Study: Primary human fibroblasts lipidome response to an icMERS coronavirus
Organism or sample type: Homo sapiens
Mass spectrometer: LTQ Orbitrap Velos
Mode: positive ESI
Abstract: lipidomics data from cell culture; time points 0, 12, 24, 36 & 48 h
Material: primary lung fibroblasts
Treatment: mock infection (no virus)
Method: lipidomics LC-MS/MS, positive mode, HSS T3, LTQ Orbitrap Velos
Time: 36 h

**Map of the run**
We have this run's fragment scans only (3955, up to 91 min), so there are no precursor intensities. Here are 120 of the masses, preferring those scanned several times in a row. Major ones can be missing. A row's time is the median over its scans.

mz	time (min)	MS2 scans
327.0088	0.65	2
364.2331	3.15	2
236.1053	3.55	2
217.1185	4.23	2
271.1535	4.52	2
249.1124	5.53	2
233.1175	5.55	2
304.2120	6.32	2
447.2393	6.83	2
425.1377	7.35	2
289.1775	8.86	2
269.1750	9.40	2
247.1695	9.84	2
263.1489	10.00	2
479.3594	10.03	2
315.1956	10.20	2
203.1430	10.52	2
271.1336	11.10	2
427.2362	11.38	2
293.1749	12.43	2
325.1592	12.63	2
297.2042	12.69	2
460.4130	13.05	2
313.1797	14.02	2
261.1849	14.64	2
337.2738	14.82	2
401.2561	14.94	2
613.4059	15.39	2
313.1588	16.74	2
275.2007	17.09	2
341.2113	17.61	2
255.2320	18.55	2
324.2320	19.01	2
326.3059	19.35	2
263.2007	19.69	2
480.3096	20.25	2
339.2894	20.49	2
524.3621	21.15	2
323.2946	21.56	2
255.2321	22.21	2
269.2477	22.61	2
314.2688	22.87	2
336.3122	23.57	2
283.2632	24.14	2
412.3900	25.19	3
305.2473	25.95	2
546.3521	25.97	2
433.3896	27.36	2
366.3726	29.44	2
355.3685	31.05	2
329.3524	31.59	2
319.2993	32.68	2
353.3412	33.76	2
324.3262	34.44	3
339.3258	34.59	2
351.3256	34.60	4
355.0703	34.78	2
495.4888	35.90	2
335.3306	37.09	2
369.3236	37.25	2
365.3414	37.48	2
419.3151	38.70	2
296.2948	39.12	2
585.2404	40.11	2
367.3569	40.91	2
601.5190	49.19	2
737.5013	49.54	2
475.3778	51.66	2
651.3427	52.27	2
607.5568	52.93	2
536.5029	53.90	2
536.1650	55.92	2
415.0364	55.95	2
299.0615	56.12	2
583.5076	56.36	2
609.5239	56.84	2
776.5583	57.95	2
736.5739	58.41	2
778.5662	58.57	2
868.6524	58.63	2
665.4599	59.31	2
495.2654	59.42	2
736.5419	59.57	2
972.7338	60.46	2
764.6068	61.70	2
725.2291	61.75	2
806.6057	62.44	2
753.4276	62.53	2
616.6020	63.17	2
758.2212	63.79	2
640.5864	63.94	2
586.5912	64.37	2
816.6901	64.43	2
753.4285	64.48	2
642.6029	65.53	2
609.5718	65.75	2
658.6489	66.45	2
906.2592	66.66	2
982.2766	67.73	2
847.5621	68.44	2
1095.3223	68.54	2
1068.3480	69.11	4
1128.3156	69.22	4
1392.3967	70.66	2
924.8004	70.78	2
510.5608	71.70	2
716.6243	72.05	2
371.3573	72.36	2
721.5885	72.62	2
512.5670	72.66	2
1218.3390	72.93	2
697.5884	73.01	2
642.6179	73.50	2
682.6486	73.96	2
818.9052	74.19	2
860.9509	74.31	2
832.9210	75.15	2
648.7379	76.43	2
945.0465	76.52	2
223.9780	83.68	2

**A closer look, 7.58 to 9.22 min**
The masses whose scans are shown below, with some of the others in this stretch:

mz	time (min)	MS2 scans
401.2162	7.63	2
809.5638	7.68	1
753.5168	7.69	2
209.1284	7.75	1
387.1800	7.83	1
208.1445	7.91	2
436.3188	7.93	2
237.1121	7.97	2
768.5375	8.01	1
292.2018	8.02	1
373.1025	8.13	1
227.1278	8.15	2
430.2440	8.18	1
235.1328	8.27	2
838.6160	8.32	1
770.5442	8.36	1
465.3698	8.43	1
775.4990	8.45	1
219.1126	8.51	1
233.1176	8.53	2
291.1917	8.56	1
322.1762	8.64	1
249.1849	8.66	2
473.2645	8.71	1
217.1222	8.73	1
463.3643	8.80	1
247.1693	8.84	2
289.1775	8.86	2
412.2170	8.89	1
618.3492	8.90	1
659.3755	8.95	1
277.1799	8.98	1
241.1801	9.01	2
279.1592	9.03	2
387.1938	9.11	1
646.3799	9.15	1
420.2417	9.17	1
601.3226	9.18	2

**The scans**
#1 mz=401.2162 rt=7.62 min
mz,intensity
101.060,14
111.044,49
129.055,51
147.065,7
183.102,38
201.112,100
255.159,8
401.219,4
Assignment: The ion is C20H33O8+. Likely class: Carboxylic acids and derivatives.
Annotated peaks:
  401.219 = C20H33O8+ precursor
  255.159 = C14H23O4+ loss of C6H10O4
  201.112 = C10H17O4+
  183.102 = C10H15O3+
  147.065 = C6H11O4+
  129.055 = C6H9O3+
  111.044 = C6H7O2+
  101.060 = C5H9O2+

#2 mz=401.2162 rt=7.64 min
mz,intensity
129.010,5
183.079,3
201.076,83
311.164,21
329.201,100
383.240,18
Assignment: The ion is C20H33O8+. This scan alone may not settle the call. Much of the strong signal is not assigned to this ion.

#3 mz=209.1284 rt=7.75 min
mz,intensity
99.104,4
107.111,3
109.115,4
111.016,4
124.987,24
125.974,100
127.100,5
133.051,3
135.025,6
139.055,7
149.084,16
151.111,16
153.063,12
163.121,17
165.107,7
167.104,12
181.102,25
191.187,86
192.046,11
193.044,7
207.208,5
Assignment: Best ion formula, uncertain: C11H17N2O2+. Much of the strong signal is not assigned to this ion.

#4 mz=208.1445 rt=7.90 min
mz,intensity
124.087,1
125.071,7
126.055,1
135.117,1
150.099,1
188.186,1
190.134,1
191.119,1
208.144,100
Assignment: Best ion formula, uncertain: C11H18N3O+.
Annotated peaks:
  208.144 = C11H18N3O+ precursor
  191.119 = C11H15N2O+ loss of NH3
  190.134 = C11H16N3+ loss of H2O
  135.117 = C10H15+ loss of CH3N3O
  125.071 = C6H9N2O+ loss of C5H9N
  124.087 = C6H10N3+ loss of C5H8O

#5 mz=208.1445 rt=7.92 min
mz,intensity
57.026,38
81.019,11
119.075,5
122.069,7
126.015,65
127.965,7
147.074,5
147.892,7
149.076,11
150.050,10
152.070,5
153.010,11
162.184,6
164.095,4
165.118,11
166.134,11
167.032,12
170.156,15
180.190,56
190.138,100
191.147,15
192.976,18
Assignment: Best ion formula, uncertain: C11H18N3O+. This scan alone may not settle the call. Much of the strong signal is not assigned to this ion.

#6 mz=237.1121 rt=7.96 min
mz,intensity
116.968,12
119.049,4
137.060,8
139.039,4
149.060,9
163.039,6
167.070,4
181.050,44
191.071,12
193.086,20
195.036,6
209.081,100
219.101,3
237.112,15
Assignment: C13H17O4+; most likely C13H16O4 as [M+H]+. No structure assigned.
Annotated peaks:
  237.112 = C13H17O4+ precursor
  209.081 = C11H13O4+ loss of C2H4
  193.086 = C11H13O3+ loss of C2H4O
  191.071 = C11H11O3+ loss of C2H6O
  181.050 = C9H9O4+ loss of C4H8
  167.070 = C9H11O3+ loss of C4H6O
  163.039 = C9H7O3+ loss of C4H10O
  149.060 = C9H9O2+ loss of C4H8O2
  139.039 = C7H7O3+ loss of C6H10O
  137.060 = C8H9O2+ loss of C5H8O2
  119.049 = C8H7O+ loss of C5H10O3

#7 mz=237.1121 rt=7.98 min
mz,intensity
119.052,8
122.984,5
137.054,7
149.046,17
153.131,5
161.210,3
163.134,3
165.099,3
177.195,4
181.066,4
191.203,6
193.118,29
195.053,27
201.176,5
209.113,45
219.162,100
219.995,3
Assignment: The ion is C13H17O4+. This scan alone may not settle the call. Much of the strong signal is not assigned to this ion.

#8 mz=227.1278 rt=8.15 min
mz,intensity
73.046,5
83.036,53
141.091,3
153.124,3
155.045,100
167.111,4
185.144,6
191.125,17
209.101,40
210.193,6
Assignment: Best ion formula, uncertain: C12H19O4+. This scan alone may not settle the call. Much of the strong signal is not assigned to this ion.

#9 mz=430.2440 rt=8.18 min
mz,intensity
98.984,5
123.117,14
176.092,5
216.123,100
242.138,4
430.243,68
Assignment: Tentatively COC(=O)CCC(=O)OCCN1C(C)(C)CC(OC(=O)CCC(=O)OC)CC1(C)C (C21H35NO8, [M+H]+). Likely class: Carboxylic acids and derivatives.
Structure candidates for C21H35NO8 [M+H]+, most likely first:
  COC(=O)CCC(=O)OCCN1C(C)(C)CC(OC(=O)CCC(=O)OC)CC1(C)C 0.69
  CC1(C)CC(OC(=O)CCCC(=O)O)CC(C)(C)N1CCOC(=O)CCCC(=O)O (in silico) 0.03
  other 0.28
Annotated peaks:
  430.243 = C21H36NO8+ precursor
  216.123 = C10H18NO4+
  176.092 = C7H14NO4+
  123.117 = C9H15+

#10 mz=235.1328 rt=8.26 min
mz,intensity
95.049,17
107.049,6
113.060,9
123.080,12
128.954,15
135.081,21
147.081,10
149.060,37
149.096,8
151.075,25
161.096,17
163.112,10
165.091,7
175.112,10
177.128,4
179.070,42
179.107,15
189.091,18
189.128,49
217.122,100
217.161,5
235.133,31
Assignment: C14H19O3+; most likely C14H18O3 as [M+H]+. No structure assigned.
Structure candidates for C14H18O3 [M+H]+, most likely first:
  CCOc1ccc(C2(C(=O)O)CC2(C)C)cc1 0.06
  3-(4-ethoxyphenyl)-4-methylpent-2-enoic acid, CCOc1ccc(C(=CC(=O)O)C(C)C)cc1 0.04
  other 0.90
Annotated peaks:
  235.133 = C14H19O3+ precursor
  217.122 = C14H17O2+ loss of H2O
  189.128 = C13H17O+ loss of CH2O2
  189.091 = C12H13O2+ loss of C2H6O
  179.107 = C11H15O2+ loss of C3H4O
  179.070 = C10H11O3+ loss of C4H8
  177.128 = C12H17O+ loss of C2H2O2
  175.112 = C12H15O+ loss of C2H4O2
  165.091 = C10H13O2+ loss of C4H6O
  163.112 = C11H15O+ loss of C3H4O2
  161.096 = C11H13O+ loss of C3H6O2
  151.075 = C9H11O2+ loss of C5H8O
  149.096 = C10H13O+ loss of C4H6O2
  149.060 = C9H9O2+ loss of C5H10O
  147.081 = C10H11O+ loss of C4H8O2
  135.081 = C9H11O+ loss of C5H8O2
  123.080 = C8H11O+ loss of C6H8O2
  113.060 = C6H9O2+ loss of C8H10O
  107.049 = C7H7O+ loss of C7H12O2
  95.049 = C6H7O+ loss of C8H12O2

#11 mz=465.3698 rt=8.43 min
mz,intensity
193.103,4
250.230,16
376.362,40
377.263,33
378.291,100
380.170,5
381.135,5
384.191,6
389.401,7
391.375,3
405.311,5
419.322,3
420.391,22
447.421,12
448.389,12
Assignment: Best ion formula, uncertain: C30H50NaO2+.

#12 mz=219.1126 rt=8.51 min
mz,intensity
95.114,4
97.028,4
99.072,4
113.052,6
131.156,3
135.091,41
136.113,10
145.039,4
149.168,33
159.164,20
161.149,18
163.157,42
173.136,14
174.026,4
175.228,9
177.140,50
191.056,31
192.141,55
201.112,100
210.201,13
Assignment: Best ion formula, uncertain: C12H15N2O2+. Much of the strong signal is not assigned to this ion.

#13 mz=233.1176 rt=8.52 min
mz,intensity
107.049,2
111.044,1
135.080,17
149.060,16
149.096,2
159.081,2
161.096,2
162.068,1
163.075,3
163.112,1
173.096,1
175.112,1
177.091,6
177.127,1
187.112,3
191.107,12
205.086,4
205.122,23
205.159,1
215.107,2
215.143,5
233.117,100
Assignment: The ion is C14H17O3+.
Annotated peaks:
  233.117 = C14H17O3+ precursor
  215.107 = C14H15O2+ loss of H2O
  205.122 = C13H17O2+ loss of CO
  205.086 = C12H13O3+ loss of C2H4
  191.107 = C12H15O2+ loss of C2H2O
  187.112 = C13H15O+ loss of CH2O2
  177.127 = C12H17O+ loss of C2O2
  177.091 = C11H13O2+ loss of C3H4O
  173.096 = C12H13O+ loss of C2H4O2
  163.112 = C11H15O+ loss of C3H2O2
  163.075 = C10H11O2+ loss of C4H6O
  161.096 = C11H13O+ loss of C3H4O2
  159.081 = C11H11O+ loss of C3H6O2
  149.096 = C10H13O+ loss of C4H4O2
  149.060 = C9H9O2+ loss of C5H8O
  135.080 = C9H11O+ loss of C5H6O2
  107.049 = C7H7O+ loss of C7H10O2

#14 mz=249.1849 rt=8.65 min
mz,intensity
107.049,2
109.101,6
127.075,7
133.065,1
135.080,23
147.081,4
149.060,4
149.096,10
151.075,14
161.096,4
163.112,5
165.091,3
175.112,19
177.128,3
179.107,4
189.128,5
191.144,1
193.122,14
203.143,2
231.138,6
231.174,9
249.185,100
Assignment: The ion is C16H25O2+.
Annotated peaks:
  249.185 = C16H25O2+ precursor
  231.174 = C16H23O+ loss of H2O
  203.143 = C14H19O+ loss of C2H6O
  193.122 = C12H17O2+ loss of C4H8
  191.144 = C13H19O+ loss of C3H6O
  189.128 = C13H17O+ loss of C3H8O
  179.107 = C11H15O2+ loss of C5H10
  177.128 = C12H17O+ loss of C4H8O
  175.112 = C12H15O+ loss of C4H10O
  165.091 = C10H13O2+ loss of C6H12
  163.112 = C11H15O+ loss of C5H10O
  161.096 = C11H13O+ loss of C5H12O
  151.075 = C9H11O2+ loss of C7H14
  149.096 = C10H13O+ loss of C6H12O
  149.060 = C9H9O2+ loss of C7H16
  147.081 = C10H11O+ loss of C6H14O
  135.080 = C9H11O+ loss of C7H14O
  133.065 = C9H9O+ loss of C7H16O
  127.075 = C7H11O2+ loss of C9H14
  109.101 = C8H13+ loss of C8H12O2
  107.049 = C7H7O+ loss of C9H18O

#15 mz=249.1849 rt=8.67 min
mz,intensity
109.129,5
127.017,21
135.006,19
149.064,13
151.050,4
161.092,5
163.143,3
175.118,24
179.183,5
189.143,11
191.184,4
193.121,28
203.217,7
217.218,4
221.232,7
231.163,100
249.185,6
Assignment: The ion is C16H25O2+. This scan alone may not settle the call. Much of the strong signal is not assigned to this ion.

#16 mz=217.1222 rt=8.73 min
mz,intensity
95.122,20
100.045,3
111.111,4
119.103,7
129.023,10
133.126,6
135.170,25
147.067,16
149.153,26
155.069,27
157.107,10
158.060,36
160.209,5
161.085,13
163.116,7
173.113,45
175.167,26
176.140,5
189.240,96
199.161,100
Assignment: The ion is C14H17O2+. This scan alone may not settle the call. Much of the strong signal is not assigned to this ion.

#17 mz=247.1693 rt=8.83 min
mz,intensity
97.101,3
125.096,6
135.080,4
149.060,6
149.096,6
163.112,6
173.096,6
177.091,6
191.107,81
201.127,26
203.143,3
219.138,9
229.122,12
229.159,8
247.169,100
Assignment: The ion is C16H23O2+.
Annotated peaks:
  247.169 = C16H23O2+ precursor
  229.159 = C16H21O+ loss of H2O
  219.138 = C14H19O2+ loss of C2H4
  201.127 = C14H17O+ loss of C2H6O
  191.107 = C12H15O2+ loss of C4H8
  177.091 = C11H13O2+ loss of C5H10
  173.096 = C12H13O+ loss of C4H10O
  163.112 = C11H15O+ loss of C5H8O
  149.096 = C10H13O+ loss of C6H10O
  149.060 = C9H9O2+ loss of C7H14
  135.080 = C9H11O+ loss of C7H12O
  125.096 = C8H13O+ loss of C8H10O

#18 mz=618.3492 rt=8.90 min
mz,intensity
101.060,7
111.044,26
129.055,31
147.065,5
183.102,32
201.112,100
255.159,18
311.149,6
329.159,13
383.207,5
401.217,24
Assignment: Likely (AA-BD)3 cyclic, O=C1CCCCC(=O)OCCCCOC(=O)CCCCC(=O)OCCCCOC(=O)CCCCC(=O)OCCCCO1 (C30H48O12, [M+NH4]+). Likely class: Carboxylic acids and derivatives.
Structure candidates for C30H48O12 [M+NH4]+, most likely first:
  (AA-BD)3 cyclic, O=C1CCCCC(=O)OCCCCOC(=O)CCCCC(=O)OCCCCOC(=O)CCCCC(=O)OCCCCO1 0.82
  other 0.18
Annotated peaks:
  401.217 = C20H33O8+
  383.207 = C20H31O7+
  329.159 = C16H25O7+
  311.149 = C16H23O6+
  255.159 = C14H23O4+
  201.112 = C10H17O4+
  183.102 = C10H15O3+
  147.065 = C6H11O4+
  129.055 = C6H9O3+
  111.044 = C6H7O2+
  101.060 = C5H9O2+

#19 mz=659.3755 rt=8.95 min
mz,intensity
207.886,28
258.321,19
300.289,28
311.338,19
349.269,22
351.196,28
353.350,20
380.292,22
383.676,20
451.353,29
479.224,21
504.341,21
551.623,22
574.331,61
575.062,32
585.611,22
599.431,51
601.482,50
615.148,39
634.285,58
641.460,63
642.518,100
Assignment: The ion is C32H55N2O12+. Another ion of the same compound would help confirm this. Much of the strong signal is not assigned to this ion.

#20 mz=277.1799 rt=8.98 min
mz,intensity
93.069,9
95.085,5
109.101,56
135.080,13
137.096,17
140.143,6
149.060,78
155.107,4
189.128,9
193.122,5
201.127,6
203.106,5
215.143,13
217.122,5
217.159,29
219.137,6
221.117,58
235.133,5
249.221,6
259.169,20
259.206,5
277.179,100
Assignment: The ion is C17H25O3+.
Annotated peaks:
  277.179 = C17H25O3+ precursor
  259.169 = C17H23O2+ loss of H2O
  235.133 = C14H19O3+ loss of C3H6
  221.117 = C13H17O3+ loss of C4H8
  219.137 = C14H19O2+ loss of C3H6O
  217.159 = C15H21O+ loss of C2H4O2
  217.122 = C14H17O2+ loss of C3H8O
  215.143 = C15H19O+ loss of C2H6O2
  203.106 = C13H15O2+ loss of C4H10O
  201.127 = C14H17O+ loss of C3H8O2
  193.122 = C12H17O2+ loss of C5H8O
  189.128 = C13H17O+ loss of C4H8O2
  155.107 = C9H15O2+ loss of C8H10O
  149.060 = C9H9O2+ loss of C8H16O
  137.096 = C9H13O+ loss of C8H12O2
  135.080 = C9H11O+ loss of C8H14O2
  109.101 = C8H13+ loss of C9H12O3
  95.085 = C7H11+ loss of C10H14O3
  93.069 = C7H9+ loss of C10H16O3

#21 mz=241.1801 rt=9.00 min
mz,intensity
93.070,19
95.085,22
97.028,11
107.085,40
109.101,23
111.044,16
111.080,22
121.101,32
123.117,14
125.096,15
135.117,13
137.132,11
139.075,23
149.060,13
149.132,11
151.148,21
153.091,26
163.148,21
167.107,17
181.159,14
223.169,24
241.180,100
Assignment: The ion is C14H25O3+.
Annotated peaks:
  241.180 = C14H25O3+ precursor
  223.169 = C14H23O2+ loss of H2O
  181.159 = C12H21O+ loss of C2H4O2
  167.107 = C10H15O2+ loss of C4H10O
  163.148 = C12H19+ loss of C2H6O3
  153.091 = C9H13O2+ loss of C5H12O
  151.148 = C11H19+ loss of C3H6O3
  149.132 = C11H17+ loss of C3H8O3
  139.075 = C8H11O2+ loss of C6H14O
  137.132 = C10H17+ loss of C4H8O3
  135.117 = C10H15+ loss of C4H10O3
  125.096 = C8H13O+ loss of C6H12O2
  123.117 = C9H15+ loss of C5H10O3
  121.101 = C9H13+ loss of C5H12O3
  111.080 = C7H11O+ loss of C7H14O2
  111.044 = C6H7O2+ loss of C8H18O
  109.101 = C8H13+ loss of C6H12O3
  107.085 = C8H11+ loss of C6H14O3
  97.028 = C5H5O2+ loss of C9H20O
  95.085 = C7H11+ loss of C7H14O3
  93.070 = C7H9+ loss of C7H16O3

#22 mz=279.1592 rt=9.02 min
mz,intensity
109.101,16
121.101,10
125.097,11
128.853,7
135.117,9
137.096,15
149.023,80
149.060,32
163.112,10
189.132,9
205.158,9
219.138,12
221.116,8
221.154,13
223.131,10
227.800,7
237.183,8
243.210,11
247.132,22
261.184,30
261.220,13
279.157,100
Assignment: The ion is C16H23O4+. Likely class: Benzene and substituted derivatives.
Annotated peaks:
  279.157 = C16H23O4+ precursor
  247.132 = C15H19O3+ loss of CH4O
  221.154 = C14H21O2+ loss of C2H2O2
  219.138 = C14H19O2+ loss of C2H4O2
  205.158 = C14H21O+ loss of C2H2O3
  163.112 = C11H15O+ loss of C5H8O3
  149.060 = C9H9O2+ loss of C7H14O2
  149.023 = C8H5O3+ loss of C8H18O
  137.096 = C9H13O+ loss of C7H10O3
  135.117 = C10H15+ loss of C6H8O4
  125.097 = C8H13O+ loss of C8H10O3
  121.101 = C9H13+ loss of C7H10O4
  109.101 = C8H13+ loss of C8H10O4

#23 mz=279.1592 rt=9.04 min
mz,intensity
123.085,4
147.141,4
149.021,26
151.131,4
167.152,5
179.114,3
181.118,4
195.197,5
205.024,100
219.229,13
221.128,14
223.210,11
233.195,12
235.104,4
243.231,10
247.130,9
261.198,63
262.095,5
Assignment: The ion is C16H23O4+. This scan alone may not settle the call. Much of the strong signal is not assigned to this ion.

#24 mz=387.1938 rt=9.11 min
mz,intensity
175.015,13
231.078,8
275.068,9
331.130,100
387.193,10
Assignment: Precursor loses C4H8 to 331.130. Candidate ion formulas, none certain: C19H32O6P+ 0.16.

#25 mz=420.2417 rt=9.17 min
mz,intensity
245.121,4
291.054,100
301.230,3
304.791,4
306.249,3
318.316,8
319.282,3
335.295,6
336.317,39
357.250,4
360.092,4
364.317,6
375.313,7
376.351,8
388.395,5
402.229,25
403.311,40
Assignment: The ion is C20H38NO6S+. This scan alone may not settle the call. Much of the strong signal is not assigned to this ion.

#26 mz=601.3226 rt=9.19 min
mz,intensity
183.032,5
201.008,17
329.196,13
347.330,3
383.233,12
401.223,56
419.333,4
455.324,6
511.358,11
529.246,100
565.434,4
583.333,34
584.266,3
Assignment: The ion is C30H49O12+. This scan alone may not settle the call. Much of the strong signal is not assigned to this ion.

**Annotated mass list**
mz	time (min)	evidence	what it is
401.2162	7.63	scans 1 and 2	C20H33O8+
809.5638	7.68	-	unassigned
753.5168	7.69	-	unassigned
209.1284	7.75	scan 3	tentatively C11H17N2O2+ (the spectrum may be mixed)
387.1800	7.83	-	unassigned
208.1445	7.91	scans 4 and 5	tentatively C11H18N3O+
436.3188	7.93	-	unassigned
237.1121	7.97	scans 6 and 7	probably C13H16O4 [M+H]+
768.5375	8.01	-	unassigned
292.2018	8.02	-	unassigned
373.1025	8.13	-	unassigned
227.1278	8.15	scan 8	tentatively C12H19O4+ (the spectrum may be mixed)
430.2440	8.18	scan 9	tentatively COC(=O)CCC(=O)OCCN1C(C)(C)CC(OC(=O)CCC(=O)OC)CC1(C)C, C21H35NO8 [M+H]+, usually a lab contaminant
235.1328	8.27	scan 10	probably C14H18O3 [M+H]+
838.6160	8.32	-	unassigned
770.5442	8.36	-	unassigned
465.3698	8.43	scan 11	tentatively C30H50NaO2+
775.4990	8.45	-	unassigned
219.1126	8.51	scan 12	tentatively C12H15N2O2+ (the spectrum may be mixed)
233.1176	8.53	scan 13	C14H17O3+
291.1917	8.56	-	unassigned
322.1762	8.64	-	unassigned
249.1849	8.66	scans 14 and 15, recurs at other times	C16H25O2+ (perhaps background, or a peak's tail)
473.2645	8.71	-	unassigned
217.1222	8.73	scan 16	probably C14H17O2+ (the spectrum may be mixed)
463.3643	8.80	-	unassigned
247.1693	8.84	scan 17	C16H23O2+
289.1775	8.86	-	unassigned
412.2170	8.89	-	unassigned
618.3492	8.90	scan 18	likely (AA-BD)3 cyclic, C30H48O12 [M+NH4]+, usually a lab contaminant
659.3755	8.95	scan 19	probably C32H55N2O12+ (the spectrum may be mixed)
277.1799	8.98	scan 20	C17H25O3+
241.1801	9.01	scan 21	C14H25O3+
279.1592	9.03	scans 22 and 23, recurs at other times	C16H23O4+ (perhaps background, or a peak's tail)
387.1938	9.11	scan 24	unassigned
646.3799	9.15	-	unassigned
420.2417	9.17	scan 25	probably C20H38NO6S+ (the spectrum may be mixed)
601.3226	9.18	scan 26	probably C30H49O12+ (the spectrum may be mixed)